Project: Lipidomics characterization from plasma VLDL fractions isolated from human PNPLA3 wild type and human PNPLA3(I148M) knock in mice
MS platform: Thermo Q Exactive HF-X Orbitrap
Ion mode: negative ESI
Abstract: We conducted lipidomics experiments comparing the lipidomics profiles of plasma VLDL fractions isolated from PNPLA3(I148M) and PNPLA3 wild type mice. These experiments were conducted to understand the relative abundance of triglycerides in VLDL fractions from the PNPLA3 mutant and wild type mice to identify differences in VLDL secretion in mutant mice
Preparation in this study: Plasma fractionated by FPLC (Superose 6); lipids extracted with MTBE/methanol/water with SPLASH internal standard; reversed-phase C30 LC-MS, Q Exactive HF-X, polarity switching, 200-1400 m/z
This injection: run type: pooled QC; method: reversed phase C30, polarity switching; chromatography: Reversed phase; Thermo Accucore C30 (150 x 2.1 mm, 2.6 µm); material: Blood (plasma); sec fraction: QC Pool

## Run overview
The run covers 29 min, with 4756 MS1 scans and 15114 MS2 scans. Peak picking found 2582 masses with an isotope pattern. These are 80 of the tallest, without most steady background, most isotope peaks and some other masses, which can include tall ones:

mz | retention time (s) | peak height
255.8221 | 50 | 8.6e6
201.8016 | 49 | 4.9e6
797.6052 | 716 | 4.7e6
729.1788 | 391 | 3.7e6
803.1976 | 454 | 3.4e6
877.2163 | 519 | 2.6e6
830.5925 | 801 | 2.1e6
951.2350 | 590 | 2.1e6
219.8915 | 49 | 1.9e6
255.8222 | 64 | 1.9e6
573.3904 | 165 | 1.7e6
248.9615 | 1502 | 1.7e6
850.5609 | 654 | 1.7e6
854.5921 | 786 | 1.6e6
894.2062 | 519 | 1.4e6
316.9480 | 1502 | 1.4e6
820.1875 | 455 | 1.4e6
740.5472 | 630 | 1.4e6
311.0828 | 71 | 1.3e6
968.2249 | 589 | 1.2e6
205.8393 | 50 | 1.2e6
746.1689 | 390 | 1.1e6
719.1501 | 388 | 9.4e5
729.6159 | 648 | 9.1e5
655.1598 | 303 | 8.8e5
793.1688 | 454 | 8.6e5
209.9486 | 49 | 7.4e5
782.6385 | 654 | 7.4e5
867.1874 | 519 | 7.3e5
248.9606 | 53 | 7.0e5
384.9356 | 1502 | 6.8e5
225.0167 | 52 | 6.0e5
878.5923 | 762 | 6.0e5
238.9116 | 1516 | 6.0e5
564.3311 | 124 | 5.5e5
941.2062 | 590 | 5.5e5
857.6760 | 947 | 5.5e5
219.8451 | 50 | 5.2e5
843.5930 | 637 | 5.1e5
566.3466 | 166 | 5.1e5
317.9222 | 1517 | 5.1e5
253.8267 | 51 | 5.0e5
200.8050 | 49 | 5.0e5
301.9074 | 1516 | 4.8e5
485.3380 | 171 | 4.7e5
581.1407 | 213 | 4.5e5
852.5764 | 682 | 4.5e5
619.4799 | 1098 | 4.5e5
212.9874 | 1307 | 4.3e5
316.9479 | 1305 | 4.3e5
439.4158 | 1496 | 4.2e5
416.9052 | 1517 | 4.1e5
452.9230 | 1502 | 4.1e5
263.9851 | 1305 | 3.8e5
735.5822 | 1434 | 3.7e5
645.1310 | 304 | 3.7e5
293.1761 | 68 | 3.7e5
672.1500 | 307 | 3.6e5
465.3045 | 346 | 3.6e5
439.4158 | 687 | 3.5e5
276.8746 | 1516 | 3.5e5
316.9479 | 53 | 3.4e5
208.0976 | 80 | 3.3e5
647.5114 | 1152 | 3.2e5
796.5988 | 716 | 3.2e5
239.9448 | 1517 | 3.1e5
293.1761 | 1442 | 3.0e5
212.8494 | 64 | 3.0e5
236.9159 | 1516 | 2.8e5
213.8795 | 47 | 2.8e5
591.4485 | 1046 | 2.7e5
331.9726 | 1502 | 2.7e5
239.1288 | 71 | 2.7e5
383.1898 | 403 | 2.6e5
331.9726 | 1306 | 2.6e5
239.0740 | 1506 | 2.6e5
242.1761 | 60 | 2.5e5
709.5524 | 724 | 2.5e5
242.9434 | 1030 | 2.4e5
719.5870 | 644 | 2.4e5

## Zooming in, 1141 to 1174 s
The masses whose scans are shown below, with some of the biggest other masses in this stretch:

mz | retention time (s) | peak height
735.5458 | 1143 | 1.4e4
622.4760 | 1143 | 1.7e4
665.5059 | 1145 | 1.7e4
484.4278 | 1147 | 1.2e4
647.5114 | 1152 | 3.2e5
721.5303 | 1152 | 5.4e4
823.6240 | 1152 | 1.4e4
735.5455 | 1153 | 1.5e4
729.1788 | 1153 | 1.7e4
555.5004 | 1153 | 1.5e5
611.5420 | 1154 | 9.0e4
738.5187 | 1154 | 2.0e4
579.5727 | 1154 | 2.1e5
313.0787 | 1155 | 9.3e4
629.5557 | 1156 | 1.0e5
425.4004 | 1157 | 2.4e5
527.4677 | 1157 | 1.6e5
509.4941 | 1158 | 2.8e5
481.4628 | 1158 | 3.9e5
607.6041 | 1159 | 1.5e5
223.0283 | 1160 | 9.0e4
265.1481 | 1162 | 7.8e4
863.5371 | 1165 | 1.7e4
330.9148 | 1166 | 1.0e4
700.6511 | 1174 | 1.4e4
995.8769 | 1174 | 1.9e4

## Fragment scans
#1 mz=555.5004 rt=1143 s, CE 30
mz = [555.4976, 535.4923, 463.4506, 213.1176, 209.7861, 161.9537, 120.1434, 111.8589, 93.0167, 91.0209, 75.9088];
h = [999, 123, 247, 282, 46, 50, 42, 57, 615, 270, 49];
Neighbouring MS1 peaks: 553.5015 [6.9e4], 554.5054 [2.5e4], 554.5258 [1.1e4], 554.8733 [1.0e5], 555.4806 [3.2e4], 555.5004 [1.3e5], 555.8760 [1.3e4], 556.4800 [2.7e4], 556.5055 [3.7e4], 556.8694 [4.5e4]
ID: Ion formula probably C34H67O5-. Another ion of the same compound would help confirm this. Much of the strong signal is not assigned to this ion.

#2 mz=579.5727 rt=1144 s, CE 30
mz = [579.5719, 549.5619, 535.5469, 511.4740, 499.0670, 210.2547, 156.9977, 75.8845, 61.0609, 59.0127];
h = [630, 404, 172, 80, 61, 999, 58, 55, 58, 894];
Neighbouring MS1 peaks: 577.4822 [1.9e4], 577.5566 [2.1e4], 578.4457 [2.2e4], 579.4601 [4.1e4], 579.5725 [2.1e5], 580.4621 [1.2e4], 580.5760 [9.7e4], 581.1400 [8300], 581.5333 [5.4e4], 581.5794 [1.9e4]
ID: Ion formula probably C38H75O3-.

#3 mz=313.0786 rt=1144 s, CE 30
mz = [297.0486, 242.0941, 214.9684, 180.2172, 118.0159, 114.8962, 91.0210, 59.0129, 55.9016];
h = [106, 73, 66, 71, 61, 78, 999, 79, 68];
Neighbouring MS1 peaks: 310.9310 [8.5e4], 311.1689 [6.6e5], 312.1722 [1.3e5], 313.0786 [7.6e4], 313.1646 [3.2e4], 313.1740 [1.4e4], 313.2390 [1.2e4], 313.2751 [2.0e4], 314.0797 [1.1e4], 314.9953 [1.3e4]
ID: Candidate ion formulas, none certain: C12H14FN4O3S- 0.24. The spectrum may be mixed.

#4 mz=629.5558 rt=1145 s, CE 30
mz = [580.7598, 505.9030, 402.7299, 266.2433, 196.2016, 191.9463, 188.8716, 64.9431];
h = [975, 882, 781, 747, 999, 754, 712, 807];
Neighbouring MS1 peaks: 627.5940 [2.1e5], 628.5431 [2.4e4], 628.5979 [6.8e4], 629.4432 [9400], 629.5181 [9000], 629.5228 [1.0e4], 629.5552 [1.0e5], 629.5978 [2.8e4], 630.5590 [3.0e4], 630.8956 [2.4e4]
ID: Reads as inorganic or metal-containing ion. Estimated probability 0.65.

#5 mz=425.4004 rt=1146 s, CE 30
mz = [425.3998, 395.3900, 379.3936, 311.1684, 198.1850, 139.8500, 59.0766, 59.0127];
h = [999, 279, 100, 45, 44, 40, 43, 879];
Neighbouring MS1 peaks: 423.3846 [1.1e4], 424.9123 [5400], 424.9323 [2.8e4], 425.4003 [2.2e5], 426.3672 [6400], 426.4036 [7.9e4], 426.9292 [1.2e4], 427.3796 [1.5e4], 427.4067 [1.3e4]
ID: Composition C27H53O3-; not identified further.

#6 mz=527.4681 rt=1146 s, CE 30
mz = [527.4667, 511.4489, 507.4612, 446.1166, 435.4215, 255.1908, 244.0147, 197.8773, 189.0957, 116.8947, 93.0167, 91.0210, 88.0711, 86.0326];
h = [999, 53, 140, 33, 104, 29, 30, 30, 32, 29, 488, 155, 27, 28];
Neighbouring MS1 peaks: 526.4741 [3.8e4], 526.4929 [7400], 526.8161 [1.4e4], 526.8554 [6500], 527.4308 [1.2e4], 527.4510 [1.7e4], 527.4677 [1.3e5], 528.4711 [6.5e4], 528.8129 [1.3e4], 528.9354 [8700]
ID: Composition C32H63O5-; not identified further. Another ion of the same compound would help confirm this.

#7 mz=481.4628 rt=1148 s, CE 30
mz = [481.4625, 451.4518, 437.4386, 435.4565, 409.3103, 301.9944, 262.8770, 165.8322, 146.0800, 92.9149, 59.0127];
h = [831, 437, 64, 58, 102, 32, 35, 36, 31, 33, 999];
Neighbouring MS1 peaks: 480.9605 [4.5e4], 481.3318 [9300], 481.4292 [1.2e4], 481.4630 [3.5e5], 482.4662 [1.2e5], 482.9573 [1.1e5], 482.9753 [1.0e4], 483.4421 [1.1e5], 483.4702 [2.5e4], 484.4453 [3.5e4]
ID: Composition C31H61O3-; not identified further.

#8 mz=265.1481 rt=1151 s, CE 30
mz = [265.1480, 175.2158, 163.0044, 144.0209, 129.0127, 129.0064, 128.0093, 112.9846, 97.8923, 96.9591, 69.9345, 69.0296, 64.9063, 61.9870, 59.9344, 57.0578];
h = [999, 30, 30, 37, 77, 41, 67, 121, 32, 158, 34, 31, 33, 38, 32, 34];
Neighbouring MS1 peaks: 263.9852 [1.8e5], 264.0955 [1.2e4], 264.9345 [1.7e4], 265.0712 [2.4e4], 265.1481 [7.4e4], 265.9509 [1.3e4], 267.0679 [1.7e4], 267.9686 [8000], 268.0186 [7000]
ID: Composition C12H25O4S-; not identified further.

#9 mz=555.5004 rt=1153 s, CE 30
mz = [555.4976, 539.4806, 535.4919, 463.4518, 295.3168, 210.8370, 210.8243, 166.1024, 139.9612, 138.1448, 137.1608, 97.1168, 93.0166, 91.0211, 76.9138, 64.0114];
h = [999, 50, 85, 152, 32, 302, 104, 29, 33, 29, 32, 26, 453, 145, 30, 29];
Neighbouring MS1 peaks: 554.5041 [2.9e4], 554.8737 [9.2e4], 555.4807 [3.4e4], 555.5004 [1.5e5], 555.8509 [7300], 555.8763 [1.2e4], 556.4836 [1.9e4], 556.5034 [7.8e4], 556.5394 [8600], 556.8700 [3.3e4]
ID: Ion formula probably C34H67O5-. Another ion of the same compound would help confirm this.

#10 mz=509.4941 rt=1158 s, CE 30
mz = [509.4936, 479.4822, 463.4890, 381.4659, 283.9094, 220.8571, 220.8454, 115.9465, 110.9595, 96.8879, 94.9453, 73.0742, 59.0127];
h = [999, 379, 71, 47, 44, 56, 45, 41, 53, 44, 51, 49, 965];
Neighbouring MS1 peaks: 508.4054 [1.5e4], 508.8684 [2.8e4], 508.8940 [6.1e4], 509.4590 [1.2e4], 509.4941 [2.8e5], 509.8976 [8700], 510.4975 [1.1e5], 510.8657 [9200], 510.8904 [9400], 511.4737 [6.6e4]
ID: Ion formula probably C33H65O3-.

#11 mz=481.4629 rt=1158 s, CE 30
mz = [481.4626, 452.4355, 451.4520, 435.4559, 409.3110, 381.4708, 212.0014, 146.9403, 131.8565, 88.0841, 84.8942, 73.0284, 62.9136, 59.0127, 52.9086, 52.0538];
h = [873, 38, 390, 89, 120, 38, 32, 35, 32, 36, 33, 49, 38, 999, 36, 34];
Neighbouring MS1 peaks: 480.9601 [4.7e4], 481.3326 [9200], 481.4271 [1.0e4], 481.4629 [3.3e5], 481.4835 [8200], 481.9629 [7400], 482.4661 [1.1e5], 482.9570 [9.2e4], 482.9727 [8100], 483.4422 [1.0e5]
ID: Composition C31H61O3-; not identified further.

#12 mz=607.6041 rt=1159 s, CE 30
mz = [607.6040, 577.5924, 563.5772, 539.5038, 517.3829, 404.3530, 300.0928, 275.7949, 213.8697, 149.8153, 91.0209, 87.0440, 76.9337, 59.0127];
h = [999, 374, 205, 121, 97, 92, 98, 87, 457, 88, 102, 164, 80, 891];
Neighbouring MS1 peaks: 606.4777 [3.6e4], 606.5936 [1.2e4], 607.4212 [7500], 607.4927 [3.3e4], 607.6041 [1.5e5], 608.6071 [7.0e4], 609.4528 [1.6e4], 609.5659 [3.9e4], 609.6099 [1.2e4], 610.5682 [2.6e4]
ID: Ion formula probably C40H79O3-.

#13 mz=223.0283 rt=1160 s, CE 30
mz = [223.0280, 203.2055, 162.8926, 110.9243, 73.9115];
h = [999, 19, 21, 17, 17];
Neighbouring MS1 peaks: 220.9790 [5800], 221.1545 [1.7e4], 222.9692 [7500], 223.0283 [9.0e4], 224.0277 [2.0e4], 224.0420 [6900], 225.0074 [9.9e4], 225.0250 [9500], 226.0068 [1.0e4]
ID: Reads as inorganic or metal-containing ion. Estimated probability 0.65.

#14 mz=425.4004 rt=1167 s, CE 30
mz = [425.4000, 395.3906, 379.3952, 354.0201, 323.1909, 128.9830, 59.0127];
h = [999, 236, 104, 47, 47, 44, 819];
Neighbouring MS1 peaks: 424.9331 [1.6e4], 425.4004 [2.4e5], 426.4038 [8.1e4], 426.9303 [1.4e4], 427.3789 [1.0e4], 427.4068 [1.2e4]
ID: Composition C27H53O3-; not identified further.

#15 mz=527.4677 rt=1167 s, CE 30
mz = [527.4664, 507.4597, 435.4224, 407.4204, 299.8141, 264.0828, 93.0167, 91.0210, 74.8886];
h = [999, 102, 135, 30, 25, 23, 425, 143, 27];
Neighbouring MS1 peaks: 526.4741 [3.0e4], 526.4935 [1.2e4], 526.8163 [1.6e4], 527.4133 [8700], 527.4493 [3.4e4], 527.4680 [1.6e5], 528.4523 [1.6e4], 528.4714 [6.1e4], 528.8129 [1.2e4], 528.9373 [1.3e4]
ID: Composition C32H63O5-; not identified further. Another ion of the same compound would help confirm this.

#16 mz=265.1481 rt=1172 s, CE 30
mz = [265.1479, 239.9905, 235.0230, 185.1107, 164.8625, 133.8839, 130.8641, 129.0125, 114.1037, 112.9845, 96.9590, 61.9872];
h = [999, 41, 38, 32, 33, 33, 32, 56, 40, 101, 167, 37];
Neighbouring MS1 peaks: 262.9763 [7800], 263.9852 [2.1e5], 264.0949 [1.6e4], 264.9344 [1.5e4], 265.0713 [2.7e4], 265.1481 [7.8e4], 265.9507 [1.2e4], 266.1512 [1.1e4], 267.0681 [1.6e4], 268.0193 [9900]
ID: Composition C12H25O4S-; not identified further. A better scan would help confirm this.

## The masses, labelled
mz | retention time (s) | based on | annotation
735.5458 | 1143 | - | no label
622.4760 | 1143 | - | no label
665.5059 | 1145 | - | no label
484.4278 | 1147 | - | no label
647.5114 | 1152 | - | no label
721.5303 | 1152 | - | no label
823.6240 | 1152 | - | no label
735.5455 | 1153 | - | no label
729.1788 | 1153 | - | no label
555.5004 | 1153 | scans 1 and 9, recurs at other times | tentatively C34H67O5- (the spectrum may be mixed) (perhaps background, or a peak's tail)
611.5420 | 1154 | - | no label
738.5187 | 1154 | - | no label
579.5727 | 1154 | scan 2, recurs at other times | tentatively C38H75O3- (perhaps background, or a peak's tail)
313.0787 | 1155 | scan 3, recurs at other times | no label (perhaps background, or a peak's tail)
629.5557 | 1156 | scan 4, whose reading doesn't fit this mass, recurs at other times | no label (perhaps background, or a peak's tail)
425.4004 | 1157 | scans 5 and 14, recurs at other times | probably C27H53O3- (perhaps background, or a peak's tail)
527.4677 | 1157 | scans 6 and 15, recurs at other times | probably C32H63O5- (perhaps background, or a peak's tail)
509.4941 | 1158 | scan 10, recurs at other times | tentatively C33H65O3- (perhaps background, or a peak's tail)
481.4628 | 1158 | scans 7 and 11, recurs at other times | probably C31H61O3- (perhaps background, or a peak's tail)
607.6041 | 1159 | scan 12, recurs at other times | tentatively C40H79O3- (perhaps background, or a peak's tail)
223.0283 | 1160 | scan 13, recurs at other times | probably an inorganic or metal-containing ion (perhaps background, or a peak's tail)
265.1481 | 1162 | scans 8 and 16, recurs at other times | probably C12H25O4S- (perhaps background, or a peak's tail)
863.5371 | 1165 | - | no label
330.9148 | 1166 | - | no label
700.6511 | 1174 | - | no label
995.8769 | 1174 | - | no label